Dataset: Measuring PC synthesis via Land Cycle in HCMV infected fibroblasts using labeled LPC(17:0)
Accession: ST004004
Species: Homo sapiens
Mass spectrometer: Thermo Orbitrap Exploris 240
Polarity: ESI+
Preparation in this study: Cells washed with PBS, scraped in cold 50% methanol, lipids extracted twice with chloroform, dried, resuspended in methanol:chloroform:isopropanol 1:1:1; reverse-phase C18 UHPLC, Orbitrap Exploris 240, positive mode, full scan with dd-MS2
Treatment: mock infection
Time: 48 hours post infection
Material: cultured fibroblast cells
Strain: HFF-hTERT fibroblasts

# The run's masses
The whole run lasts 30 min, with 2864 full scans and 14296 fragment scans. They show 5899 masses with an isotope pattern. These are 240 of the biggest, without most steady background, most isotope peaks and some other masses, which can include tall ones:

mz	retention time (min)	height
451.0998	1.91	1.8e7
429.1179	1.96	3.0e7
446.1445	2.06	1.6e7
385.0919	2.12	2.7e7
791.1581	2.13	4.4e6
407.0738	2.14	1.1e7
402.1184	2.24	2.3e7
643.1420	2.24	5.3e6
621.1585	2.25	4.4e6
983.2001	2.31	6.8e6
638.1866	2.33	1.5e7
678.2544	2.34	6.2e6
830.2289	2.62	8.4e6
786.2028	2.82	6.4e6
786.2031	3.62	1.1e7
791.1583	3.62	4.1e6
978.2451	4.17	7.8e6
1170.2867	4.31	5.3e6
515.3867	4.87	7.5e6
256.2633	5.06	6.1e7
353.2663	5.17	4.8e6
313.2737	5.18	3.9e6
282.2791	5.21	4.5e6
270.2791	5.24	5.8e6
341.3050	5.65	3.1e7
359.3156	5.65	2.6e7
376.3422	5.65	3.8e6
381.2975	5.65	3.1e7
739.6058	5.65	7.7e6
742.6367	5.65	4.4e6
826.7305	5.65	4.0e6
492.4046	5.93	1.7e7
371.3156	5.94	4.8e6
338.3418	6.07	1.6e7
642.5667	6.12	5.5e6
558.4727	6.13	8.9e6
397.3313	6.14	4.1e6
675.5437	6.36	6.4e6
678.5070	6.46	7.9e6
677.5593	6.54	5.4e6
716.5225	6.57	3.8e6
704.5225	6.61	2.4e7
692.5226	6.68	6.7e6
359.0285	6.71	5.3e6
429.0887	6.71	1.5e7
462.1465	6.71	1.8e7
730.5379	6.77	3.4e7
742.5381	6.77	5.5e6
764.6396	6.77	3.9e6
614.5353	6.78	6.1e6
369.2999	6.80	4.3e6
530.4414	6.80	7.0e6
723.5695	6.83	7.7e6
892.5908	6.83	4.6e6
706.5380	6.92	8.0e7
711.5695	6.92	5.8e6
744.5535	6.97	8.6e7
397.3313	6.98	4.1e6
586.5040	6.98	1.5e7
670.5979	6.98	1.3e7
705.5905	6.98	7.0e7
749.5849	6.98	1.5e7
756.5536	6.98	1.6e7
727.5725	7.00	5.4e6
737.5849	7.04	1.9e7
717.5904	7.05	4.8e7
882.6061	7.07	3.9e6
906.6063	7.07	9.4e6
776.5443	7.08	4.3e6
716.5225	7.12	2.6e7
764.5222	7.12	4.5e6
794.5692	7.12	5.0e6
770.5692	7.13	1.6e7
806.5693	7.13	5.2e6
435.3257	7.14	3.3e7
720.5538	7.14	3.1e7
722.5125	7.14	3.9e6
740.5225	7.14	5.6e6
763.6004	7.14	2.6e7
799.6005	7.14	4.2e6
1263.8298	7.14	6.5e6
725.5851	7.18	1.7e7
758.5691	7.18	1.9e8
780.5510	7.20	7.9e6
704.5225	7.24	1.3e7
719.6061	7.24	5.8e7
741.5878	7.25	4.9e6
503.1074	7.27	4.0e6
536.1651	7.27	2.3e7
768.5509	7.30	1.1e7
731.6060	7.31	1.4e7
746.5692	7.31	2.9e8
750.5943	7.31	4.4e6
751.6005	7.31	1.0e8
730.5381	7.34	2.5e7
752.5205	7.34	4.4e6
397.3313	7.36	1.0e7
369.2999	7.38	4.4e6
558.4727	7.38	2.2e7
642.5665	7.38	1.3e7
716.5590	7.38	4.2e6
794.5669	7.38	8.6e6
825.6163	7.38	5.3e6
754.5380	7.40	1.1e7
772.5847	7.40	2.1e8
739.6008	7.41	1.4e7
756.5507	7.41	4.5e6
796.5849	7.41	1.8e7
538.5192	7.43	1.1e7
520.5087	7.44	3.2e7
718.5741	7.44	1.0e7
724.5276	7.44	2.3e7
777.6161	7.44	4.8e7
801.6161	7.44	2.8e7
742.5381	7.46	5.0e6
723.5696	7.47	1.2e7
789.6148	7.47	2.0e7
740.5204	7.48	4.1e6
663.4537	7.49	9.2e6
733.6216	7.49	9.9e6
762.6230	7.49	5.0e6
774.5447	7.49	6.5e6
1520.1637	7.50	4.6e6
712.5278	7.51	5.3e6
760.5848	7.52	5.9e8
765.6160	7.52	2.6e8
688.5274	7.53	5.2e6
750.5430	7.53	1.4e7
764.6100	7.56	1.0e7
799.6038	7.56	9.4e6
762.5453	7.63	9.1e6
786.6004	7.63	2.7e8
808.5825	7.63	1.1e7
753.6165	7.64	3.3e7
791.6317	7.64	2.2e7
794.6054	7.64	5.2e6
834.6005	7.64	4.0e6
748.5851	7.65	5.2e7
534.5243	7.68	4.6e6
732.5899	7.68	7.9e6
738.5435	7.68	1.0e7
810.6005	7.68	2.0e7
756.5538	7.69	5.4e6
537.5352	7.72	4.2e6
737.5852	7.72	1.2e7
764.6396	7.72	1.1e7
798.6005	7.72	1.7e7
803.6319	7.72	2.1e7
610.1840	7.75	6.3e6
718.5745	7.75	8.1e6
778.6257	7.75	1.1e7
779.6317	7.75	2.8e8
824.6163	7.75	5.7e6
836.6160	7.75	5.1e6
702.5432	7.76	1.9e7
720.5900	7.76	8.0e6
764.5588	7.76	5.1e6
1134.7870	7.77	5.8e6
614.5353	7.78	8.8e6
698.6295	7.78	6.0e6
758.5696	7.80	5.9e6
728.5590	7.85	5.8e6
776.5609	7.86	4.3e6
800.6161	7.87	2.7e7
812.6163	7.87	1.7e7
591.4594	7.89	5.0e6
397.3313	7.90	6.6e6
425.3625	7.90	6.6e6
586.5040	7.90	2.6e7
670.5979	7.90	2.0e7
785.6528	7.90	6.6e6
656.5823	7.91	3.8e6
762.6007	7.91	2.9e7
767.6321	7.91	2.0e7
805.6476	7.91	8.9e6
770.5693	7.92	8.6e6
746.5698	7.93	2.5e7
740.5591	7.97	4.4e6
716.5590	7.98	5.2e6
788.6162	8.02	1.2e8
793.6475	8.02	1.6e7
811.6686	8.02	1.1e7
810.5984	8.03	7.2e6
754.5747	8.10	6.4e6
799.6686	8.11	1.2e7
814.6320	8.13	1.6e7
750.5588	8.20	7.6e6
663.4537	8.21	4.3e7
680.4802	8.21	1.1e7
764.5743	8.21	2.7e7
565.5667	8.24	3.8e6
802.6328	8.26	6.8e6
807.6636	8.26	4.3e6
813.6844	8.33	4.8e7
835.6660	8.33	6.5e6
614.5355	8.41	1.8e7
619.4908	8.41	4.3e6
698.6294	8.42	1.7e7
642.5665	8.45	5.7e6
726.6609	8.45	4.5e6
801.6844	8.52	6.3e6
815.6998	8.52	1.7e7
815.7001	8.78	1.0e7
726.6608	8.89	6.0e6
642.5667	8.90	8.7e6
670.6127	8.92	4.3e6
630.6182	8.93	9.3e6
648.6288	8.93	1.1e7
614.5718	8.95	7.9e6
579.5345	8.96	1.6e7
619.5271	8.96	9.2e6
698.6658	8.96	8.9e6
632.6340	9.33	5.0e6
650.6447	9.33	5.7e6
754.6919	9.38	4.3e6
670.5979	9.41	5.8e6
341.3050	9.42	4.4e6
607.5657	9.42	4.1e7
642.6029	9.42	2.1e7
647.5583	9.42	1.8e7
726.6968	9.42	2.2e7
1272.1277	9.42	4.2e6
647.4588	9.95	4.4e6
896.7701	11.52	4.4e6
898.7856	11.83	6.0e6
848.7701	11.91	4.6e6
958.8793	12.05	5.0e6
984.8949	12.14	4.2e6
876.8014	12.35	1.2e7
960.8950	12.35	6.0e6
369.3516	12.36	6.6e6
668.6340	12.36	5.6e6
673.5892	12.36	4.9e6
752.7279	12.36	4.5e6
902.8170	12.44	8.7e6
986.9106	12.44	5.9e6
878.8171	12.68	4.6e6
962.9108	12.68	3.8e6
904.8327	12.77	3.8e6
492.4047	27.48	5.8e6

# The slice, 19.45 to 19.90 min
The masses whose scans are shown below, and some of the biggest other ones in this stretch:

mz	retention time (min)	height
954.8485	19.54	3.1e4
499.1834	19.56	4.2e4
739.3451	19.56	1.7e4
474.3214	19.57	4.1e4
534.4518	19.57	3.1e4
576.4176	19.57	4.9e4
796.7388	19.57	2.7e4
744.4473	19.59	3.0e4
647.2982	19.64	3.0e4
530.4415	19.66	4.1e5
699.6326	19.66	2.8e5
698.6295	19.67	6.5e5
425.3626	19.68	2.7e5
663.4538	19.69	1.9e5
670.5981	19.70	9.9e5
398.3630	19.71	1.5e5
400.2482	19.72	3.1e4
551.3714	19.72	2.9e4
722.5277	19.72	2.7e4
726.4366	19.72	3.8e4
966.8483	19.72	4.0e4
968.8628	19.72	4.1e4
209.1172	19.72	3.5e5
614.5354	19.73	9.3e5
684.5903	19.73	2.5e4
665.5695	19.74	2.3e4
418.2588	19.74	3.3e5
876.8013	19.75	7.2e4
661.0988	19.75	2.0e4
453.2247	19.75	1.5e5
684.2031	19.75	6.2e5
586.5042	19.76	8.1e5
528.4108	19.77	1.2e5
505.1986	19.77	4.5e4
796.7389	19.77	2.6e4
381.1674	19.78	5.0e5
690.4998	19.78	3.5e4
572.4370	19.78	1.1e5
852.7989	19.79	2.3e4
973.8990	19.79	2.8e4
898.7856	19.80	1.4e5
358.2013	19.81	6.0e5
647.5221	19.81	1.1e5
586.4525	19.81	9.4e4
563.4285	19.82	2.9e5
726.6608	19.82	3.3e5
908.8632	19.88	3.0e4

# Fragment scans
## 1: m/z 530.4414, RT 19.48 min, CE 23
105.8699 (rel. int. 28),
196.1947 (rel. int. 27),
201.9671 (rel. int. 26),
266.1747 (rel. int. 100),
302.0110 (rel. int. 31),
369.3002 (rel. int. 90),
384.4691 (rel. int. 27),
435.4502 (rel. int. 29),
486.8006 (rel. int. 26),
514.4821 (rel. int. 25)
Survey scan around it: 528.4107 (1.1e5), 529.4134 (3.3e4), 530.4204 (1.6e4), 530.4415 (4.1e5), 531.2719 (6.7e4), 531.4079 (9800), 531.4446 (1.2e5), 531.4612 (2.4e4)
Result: Ion formula probably C30H60NO6+.

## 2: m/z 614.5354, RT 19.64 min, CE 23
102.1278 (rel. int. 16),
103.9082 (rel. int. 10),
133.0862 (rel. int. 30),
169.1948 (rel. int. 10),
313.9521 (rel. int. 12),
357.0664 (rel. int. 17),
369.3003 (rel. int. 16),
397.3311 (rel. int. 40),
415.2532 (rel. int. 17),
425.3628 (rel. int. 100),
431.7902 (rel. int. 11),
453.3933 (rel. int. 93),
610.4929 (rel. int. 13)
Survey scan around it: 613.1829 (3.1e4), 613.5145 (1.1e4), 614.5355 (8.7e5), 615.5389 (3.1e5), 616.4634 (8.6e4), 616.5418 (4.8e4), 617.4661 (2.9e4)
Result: Composition C36H72NO6+; not identified further. Likely class: Glycerolipids.
Assigned peaks:
169.1948 C12H25+
369.3003 C22H41O4+
397.3311 C24H45O4+
425.3628 C26H49O4+ (C10H23NO2 lost)
453.3933 C28H53O4+ (C8H19NO2 lost)

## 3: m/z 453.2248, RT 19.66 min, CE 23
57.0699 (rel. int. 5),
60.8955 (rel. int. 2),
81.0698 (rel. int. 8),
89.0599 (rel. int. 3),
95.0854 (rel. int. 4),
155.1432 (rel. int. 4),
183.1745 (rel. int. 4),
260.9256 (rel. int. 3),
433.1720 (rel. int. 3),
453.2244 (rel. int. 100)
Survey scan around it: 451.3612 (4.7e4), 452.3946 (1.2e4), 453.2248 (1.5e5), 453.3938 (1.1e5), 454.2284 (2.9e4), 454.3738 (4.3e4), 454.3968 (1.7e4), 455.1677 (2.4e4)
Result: Ion formula probably C25H34NaO6+. This ion alone may not settle the call.
Assigned peaks:
57.0699 C4H9+
81.0698 C6H9+
95.0854 C7H11+
155.1432 C10H19O+
183.1745 C12H23O+
453.2244 precursor

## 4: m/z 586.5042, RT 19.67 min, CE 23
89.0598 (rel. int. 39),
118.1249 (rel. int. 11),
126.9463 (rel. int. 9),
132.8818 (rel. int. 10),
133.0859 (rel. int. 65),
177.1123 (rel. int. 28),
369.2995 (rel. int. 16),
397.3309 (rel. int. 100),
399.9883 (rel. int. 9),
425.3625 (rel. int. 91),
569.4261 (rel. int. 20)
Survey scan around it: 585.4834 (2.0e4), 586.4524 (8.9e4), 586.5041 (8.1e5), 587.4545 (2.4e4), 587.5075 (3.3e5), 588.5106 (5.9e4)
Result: Ion formula probably C34H68NO6+.
Assigned peaks:
369.2995 C22H41O4+
397.3309 C24H45O4+ (C10H23NO2 lost)
425.3625 C26H49O4+ (C8H19NO2 lost)

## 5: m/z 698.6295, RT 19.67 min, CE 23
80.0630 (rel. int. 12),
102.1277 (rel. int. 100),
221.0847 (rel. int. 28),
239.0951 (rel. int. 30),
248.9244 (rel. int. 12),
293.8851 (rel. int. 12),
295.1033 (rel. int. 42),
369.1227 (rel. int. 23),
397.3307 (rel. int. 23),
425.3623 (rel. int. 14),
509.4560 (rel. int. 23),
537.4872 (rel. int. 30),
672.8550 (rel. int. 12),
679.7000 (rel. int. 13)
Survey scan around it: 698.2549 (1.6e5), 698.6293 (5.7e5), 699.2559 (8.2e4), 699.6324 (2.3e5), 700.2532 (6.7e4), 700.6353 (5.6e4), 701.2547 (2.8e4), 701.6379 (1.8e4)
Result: Composition C42H84NO6+; not identified further. Likely class: Glycerolipids.
Assigned peaks:
397.3307 C24H45O4+
425.3623 C26H49O4+
509.4560 C32H61O4+ (C10H23NO2 lost)
537.4872 C34H65O4+ (C8H19NO2 lost)

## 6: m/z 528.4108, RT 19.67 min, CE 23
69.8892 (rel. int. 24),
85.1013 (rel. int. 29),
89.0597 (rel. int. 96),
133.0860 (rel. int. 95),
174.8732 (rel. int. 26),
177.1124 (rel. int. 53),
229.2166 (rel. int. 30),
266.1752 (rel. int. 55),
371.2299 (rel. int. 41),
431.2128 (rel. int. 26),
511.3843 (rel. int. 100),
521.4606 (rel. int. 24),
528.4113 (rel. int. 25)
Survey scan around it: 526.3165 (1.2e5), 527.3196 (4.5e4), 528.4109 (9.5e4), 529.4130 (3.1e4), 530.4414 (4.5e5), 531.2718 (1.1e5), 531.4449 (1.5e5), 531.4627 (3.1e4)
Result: Composition C26H58NO9+; not identified further. Likely class: Organooxygen compounds.
Assigned peaks:
85.1013 C6H13+
89.0597 C4H9O2+
133.0860 C6H13O3+
177.1124 C8H17O4+
229.2166 C14H29O2+
266.1752 C15H24NO3+
511.3843 C26H55O9+ (NH3 lost)
528.4113 precursor

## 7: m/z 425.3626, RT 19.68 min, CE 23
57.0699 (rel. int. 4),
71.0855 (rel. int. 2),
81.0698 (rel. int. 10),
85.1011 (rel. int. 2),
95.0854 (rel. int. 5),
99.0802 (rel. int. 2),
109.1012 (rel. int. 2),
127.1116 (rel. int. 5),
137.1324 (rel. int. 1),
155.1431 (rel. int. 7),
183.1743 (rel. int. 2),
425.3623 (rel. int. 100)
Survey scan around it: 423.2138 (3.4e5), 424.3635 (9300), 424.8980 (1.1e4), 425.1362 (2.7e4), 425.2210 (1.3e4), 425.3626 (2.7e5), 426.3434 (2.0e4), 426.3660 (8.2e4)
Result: Composition C26H49O4+; not identified further. May be an in-source fragment.
Assigned peaks:
57.0699 C4H9+
71.0855 C5H11+
81.0698 C6H9+
85.1011 C6H13+
95.0854 C7H11+
99.0802 C6H11O+
109.1012 C8H13+
127.1116 C8H15O+
137.1324 C10H17+
155.1431 C10H19O+
183.1743 C12H23O+
425.3623 precursor

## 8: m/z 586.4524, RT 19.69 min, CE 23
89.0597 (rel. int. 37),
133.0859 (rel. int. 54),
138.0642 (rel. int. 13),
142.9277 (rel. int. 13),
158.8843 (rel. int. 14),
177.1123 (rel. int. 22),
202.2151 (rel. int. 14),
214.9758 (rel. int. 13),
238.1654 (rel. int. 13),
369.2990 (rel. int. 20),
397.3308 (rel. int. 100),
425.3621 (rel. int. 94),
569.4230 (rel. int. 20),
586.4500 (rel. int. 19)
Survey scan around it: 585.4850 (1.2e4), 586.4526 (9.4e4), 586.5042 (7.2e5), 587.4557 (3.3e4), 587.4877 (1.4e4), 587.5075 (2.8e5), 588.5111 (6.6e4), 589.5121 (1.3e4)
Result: Ion formula probably C29H64NO10+. The spectrum may be mixed.

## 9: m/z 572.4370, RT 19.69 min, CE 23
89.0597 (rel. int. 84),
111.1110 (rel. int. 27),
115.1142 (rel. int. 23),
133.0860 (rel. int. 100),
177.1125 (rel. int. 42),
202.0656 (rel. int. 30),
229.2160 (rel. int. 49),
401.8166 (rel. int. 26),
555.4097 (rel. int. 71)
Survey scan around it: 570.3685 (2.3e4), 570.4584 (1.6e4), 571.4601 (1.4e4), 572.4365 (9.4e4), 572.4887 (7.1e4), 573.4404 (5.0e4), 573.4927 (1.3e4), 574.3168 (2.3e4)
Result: Tentatively CCCCCCCCCCOCCOCCOCCOCCOCCOCCOCCOCCOCCO or a related isomer (C28H58O10, [M+NH4]+). Likely class: Organooxygen compounds.
Assigned peaks:
89.0597 C4H9O2+
133.0860 C6H13O3+
177.1125 C8H17O4+
229.2160 C14H29O2+
555.4097 C28H59O10+ (NH3 lost)

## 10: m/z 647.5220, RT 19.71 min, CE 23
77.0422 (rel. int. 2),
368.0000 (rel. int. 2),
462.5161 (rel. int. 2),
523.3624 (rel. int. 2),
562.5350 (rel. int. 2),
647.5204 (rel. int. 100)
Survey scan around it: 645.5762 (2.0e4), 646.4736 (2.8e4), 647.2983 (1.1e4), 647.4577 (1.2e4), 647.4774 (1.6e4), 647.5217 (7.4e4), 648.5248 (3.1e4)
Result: Composition C38H72NaO6+; not identified further. This ion alone may not settle the call.

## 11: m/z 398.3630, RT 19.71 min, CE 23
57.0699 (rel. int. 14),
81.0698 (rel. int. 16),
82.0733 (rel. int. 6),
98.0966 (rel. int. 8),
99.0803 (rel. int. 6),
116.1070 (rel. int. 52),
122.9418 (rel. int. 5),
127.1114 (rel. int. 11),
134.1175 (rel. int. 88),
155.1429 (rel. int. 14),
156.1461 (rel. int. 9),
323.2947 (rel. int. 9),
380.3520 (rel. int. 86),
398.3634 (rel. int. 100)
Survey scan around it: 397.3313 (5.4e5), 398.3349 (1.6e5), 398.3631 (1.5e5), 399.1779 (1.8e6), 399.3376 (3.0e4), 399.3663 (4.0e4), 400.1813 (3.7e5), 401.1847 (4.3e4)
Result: Tentatively the lipid FA 18:1 amide of diisopropanolamine (C24H47NO3, [M+H]+). The spectrum may be mixed.
Assigned peaks:
57.0699 C4H9+
81.0698 C6H9+
98.0966 C6H12N+
99.0803 C6H11O+
116.1070 C6H14NO+
127.1114 C8H15O+
134.1175 C6H16NO2+
155.1429 C10H19O+
323.2947 C21H39O2+ (C3H9NO lost)
380.3520 C24H46NO2+ (H2O lost)
398.3634 precursor

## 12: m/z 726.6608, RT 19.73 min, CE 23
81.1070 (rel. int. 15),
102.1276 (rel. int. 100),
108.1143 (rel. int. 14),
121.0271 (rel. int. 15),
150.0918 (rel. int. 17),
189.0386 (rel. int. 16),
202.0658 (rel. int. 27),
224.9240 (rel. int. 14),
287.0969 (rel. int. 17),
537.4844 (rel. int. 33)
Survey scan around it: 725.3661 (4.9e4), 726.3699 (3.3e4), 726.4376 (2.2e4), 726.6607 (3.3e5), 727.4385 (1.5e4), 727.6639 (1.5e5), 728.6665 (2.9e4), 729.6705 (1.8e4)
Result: Ion formula probably C44H88NO6+.

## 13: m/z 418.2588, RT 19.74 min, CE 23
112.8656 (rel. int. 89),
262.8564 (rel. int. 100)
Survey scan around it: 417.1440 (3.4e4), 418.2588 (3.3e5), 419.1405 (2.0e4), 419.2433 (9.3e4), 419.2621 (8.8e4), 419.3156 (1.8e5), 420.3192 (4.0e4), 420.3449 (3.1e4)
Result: Ion formula probably C24H36NO5+. This ion alone may not settle the call.

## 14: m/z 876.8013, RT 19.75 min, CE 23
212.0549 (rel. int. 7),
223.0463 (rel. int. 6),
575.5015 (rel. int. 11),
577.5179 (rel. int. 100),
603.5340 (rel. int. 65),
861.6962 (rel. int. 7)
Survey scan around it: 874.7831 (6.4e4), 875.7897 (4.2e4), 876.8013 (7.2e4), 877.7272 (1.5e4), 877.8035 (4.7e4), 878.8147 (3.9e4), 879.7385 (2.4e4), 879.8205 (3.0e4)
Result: Lipid: TG 52:2 (C55H102O6, [M+NH4]+). Sum composition; the individual chains are not resolved.
Assigned peaks:
212.0549 C9H10NO5+
577.5179 C37H69O4+
603.5340 C39H71O4+

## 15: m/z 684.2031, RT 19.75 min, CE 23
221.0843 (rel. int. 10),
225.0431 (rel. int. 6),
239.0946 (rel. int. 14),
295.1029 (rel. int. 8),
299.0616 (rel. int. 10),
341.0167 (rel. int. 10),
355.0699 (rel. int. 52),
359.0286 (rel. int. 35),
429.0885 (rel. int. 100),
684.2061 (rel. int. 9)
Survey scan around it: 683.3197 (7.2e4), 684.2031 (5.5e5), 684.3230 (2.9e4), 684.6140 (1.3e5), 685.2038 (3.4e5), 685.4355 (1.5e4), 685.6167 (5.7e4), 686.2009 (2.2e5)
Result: Likely siloxane background ion.

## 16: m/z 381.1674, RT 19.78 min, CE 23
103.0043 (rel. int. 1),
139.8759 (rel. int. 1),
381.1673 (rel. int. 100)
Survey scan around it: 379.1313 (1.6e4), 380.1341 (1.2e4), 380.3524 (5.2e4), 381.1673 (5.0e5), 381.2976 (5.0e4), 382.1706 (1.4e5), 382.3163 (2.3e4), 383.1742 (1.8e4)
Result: Ion formula probably C21H26NaO5+. This ion alone may not settle the call.

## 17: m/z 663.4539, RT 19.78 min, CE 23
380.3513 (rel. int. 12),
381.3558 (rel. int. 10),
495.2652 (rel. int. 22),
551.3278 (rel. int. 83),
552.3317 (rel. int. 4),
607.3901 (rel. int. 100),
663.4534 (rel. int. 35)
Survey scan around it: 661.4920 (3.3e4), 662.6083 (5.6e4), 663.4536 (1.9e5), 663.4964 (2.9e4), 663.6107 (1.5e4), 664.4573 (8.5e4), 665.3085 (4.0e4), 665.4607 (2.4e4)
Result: [M+H]+ of C42H63O4P, probably Tris(2,4-di-tert-butylphenyl)phosphate, CC(C)(C)c1ccc(OP(=O)(Oc2ccc(C(C)(C)C)cc2C(C)(C)C)Oc2ccc(C(C)(C)C)cc2C(C)(C)C)c(C(C)(C)C)c1. Likely class: Organic phosphoric acids and derivatives.
Assigned peaks:
495.2652 C30H40O4P+ (C12H24 lost)
551.3278 C34H48O4P+ (C8H16 lost)
607.3901 C38H56O4P+ (C4H8 lost)
663.4534 precursor
Candidates for C42H63O4P [M+H]+, with the chance of each:
Tris(2,4-di-tert-butylphenyl)phosphate, CC(C)(C)c1ccc(OP(=O)(Oc2ccc(C(C)(C)C)cc2C(C)(C)C)Oc2ccc(C(C)(C)C)cc2C(C)(C)C)c(C(C)(C)C)c1, p=0.78
something else, p=0.22

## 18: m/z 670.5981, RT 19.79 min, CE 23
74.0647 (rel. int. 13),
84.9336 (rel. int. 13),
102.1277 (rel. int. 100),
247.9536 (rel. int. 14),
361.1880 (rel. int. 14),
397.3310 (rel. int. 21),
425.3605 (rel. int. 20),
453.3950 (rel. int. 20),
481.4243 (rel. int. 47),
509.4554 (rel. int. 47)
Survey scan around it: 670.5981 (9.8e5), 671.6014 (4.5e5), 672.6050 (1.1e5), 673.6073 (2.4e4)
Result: Composition C40H80NO6+; not identified further. Likely class: Glycerolipids.
Assigned peaks:
397.3310 C24H45O4+
453.3950 C28H53O4+
481.4243 C30H57O4+ (C10H23NO2 lost)
509.4554 C32H61O4+ (C8H19NO2 lost)

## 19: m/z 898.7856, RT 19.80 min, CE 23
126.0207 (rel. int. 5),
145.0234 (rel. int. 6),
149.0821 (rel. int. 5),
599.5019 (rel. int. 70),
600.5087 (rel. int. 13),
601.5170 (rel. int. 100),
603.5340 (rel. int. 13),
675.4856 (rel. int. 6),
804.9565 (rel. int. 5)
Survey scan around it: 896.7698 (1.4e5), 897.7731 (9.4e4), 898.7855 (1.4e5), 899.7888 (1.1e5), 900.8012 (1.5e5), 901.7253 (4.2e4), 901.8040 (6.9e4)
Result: [M+NH4]+ of TG 54:5, C57H100O6 (rule-based lipid annotation).
Assigned peaks:
599.5019 C39H67O4+
603.5340 C39H71O4+

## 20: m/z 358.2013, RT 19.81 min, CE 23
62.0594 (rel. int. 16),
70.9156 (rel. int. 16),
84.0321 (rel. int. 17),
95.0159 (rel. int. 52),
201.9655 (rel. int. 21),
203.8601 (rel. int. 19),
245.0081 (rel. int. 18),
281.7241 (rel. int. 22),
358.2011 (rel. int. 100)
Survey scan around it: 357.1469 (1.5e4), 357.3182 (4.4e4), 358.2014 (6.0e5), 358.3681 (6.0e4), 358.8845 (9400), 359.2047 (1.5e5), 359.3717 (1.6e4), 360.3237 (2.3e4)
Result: Ion formula probably C21H28NO4+. A better scan would help confirm this.

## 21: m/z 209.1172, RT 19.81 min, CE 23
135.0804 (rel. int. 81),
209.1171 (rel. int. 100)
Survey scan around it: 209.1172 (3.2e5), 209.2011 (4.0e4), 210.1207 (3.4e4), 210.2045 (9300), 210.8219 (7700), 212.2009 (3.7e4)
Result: Ion C12H17O3+, likely [M+H]+ of C12H16O3; structure open.
Assigned peaks:
135.0804 C9H11O+ (C3H6O2 lost)
209.1171 precursor

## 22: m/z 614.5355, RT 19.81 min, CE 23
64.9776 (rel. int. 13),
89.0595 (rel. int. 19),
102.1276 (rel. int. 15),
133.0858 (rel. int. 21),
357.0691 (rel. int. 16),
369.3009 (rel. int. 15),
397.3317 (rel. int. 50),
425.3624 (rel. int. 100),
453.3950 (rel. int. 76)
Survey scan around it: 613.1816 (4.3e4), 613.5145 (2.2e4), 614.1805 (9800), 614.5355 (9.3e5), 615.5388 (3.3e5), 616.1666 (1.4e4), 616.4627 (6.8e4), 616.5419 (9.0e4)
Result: Ion C36H72NO6+, likely [M+NH4]+ of C36H68O6; structure open. Likely class: Glycerolipids.
Assigned peaks:
397.3317 C24H45O4+
425.3624 C26H49O4+ (C10H23NO2 lost)
453.3950 C28H53O4+ (C8H19NO2 lost)

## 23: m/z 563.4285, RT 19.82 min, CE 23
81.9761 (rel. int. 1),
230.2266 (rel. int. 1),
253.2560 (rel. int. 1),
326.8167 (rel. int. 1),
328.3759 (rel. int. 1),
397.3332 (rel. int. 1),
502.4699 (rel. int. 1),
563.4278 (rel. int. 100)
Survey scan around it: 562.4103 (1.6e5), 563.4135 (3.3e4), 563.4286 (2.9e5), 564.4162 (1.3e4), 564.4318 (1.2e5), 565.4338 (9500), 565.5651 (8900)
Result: Ion formula probably C32H60NaO6+. A better scan would help confirm this.

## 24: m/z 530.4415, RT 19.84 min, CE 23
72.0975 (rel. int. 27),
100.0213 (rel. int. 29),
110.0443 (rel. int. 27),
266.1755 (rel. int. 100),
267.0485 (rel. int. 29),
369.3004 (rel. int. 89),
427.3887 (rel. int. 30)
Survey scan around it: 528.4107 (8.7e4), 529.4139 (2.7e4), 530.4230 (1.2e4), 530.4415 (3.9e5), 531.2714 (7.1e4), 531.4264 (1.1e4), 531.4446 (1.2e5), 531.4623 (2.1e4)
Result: Ion formula probably C30H60NO6+.
Assigned peaks:
266.1755 C15H24NO3+
369.3004 C22H41O4+ (C8H19NO2 lost)

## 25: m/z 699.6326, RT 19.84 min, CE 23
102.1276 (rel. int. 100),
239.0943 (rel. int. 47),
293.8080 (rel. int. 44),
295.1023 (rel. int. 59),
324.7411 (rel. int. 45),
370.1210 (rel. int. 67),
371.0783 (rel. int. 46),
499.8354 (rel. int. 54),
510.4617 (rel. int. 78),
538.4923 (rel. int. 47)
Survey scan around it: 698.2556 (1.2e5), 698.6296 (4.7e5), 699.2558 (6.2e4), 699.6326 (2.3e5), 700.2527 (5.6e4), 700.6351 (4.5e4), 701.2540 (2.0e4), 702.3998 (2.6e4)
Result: Composition C42H84NO6+; not identified further. The selected precursor is its M+1 isotope peak.

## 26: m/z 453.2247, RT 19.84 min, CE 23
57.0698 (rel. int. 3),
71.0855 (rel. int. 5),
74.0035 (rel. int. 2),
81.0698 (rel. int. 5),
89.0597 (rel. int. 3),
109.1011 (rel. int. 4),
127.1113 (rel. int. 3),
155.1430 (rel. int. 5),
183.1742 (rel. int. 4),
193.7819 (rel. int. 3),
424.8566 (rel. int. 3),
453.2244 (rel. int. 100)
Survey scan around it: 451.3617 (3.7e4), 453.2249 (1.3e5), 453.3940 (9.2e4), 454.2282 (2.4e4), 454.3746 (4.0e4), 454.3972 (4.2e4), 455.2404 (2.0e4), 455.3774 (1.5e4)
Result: Ion formula probably C25H34NaO6+. This ion alone may not settle the call.
Assigned peaks:
57.0698 C4H9+
71.0855 C5H11+
81.0698 C6H9+
109.1011 C8H13+
127.1113 C8H15O+
155.1430 C10H19O+
183.1742 C12H23O+
453.2244 precursor

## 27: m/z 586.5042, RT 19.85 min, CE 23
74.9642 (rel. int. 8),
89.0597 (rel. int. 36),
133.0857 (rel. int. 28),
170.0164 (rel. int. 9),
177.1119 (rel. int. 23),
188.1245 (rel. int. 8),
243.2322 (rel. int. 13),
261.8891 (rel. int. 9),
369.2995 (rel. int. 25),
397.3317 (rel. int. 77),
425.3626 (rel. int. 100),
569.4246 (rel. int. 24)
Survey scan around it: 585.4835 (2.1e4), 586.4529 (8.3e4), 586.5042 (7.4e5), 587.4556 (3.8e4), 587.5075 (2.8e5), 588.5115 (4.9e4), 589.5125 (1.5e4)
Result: Ion formula probably C34H68NO6+.
Assigned peaks:
243.2322 C15H31O2+
369.2995 C22H41O4+
397.3317 C24H45O4+ (C10H23NO2 lost)
425.3626 C26H49O4+ (C8H19NO2 lost)

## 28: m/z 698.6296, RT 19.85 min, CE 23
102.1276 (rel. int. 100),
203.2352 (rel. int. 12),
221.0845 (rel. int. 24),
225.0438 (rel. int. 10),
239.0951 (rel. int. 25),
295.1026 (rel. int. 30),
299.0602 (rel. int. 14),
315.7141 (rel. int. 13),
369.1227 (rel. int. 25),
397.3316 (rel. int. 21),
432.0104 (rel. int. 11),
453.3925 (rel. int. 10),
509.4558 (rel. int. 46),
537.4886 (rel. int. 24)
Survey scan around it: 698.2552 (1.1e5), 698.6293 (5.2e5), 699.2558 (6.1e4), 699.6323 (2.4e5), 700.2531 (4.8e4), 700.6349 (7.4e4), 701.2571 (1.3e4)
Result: Composition C42H84NO6+; not identified further. Likely class: Glycerolipids.
Assigned peaks:
397.3316 C24H45O4+
453.3925 C28H53O4+
509.4558 C32H61O4+ (C10H23NO2 lost)
537.4886 C34H65O4+ (C8H19NO2 lost)

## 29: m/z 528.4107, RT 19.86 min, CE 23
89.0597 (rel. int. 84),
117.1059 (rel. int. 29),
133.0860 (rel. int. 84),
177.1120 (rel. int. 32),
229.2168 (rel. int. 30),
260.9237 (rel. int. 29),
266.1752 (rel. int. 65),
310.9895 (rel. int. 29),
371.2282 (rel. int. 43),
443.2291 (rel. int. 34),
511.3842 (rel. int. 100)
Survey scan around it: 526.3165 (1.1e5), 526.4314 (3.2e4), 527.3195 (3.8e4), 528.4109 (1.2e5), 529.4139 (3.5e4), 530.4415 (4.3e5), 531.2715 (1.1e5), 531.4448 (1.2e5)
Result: Composition C26H58NO9+; not identified further. Likely class: Organooxygen compounds.
Assigned peaks:
89.0597 C4H9O2+
133.0860 C6H13O3+
177.1120 C8H17O4+
229.2168 C14H29O2+
266.1752 C15H24NO3+
371.2282 C16H35O9+ (C10H23N lost)
511.3842 C26H55O9+ (NH3 lost)

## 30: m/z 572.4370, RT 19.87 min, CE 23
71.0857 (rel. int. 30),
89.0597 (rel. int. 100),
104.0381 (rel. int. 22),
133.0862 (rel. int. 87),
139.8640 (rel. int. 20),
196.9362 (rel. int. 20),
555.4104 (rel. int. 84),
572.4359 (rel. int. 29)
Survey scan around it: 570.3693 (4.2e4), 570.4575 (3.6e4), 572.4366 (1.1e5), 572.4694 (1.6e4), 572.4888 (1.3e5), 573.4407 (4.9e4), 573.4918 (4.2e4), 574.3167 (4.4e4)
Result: Ion C28H62NO10+, likely [M+NH4]+ of C28H58O10; structure open. The spectrum may be mixed.
Assigned peaks:
71.0857 C5H11+
89.0597 C4H9O2+
133.0862 C6H13O3+
555.4104 C28H59O10+ (NH3 lost)
572.4359 precursor
Candidates for C28H58O10 [M+NH4]+, with the chance of each:
CCCCCCCCCCOCCOCCOCCOCCOCCOCCOCCOCCOCCO, p=0.46
something else, p=0.54

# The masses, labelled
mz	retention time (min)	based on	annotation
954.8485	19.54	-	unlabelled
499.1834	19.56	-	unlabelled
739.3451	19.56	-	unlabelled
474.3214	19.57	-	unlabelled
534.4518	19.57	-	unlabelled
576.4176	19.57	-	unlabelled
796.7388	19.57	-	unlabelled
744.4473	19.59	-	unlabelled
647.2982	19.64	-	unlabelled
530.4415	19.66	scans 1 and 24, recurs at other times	tentatively C30H60NO6+ (perhaps background, or a peak's tail)
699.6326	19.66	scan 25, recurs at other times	perhaps an isotope peak of C42H84NO6+ (perhaps background, or a peak's tail)
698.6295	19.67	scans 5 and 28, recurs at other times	C42H84NO6+ (perhaps background, or a peak's tail)
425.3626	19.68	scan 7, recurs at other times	C26H49O4+ (perhaps background, or a peak's tail)
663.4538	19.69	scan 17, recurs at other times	likely Tris(2,4-di-tert-butylphenyl)phosphate, C42H63O4P [M+H]+, usually a lab contaminant (perhaps background, or a peak's tail)
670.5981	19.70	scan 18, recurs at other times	C40H80NO6+ (perhaps background, or a peak's tail)
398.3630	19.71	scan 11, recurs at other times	tentatively FA 18:1 amide of diisopropanolamine, C24H47NO3 [M+H]+ (the spectrum may be mixed), usually a lab contaminant (perhaps background, or a peak's tail)
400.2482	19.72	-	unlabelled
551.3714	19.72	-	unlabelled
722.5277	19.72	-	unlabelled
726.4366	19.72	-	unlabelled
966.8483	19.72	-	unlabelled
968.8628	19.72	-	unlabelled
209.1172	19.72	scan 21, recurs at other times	probably C12H16O3 [M+H]+ (perhaps background, or a peak's tail)
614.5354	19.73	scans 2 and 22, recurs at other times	probably C36H68O6 [M+NH4]+ (perhaps background, or a peak's tail)
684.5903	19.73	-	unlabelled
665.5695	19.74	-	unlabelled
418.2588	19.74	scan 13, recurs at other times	tentatively C24H36NO5+ (perhaps background, or a peak's tail)
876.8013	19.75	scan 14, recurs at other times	TG 52:2, C55H102O6 [M+NH4]+ (perhaps background, or a peak's tail)
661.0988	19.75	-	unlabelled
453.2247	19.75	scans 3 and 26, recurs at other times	tentatively C25H34NaO6+ (perhaps background, or a peak's tail)
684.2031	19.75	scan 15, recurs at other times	probably a siloxane background ion (perhaps background, or a peak's tail)
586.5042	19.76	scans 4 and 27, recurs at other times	tentatively C34H68NO6+ (perhaps background, or a peak's tail)
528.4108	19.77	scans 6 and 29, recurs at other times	C26H58NO9+ (perhaps background, or a peak's tail)
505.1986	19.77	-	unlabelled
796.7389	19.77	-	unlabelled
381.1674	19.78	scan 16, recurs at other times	tentatively C21H26NaO5+ (perhaps background, or a peak's tail)
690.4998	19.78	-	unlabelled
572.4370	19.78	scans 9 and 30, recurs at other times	tentatively CCCCCCCCCCOCCOCCOCCOCCOCCOCCOCCOCCOCCO or an isomer, C28H58O10 [M+NH4]+, usually a lab contaminant (perhaps background, or a peak's tail)
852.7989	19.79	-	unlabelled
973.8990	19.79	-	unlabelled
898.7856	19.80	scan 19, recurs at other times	TG 54:5, C57H100O6 [M+NH4]+ (perhaps background, or a peak's tail)
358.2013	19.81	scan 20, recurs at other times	tentatively C21H28NO4+ (perhaps background, or a peak's tail)
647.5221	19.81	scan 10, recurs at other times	probably C38H72NaO6+ (perhaps background, or a peak's tail)
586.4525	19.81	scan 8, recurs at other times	tentatively C29H64NO10+ (the spectrum may be mixed) (perhaps background, or a peak's tail)
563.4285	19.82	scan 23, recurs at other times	tentatively C32H60NaO6+ (perhaps background, or a peak's tail)
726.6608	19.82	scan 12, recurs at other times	tentatively C44H88NO6+ (perhaps background, or a peak's tail)
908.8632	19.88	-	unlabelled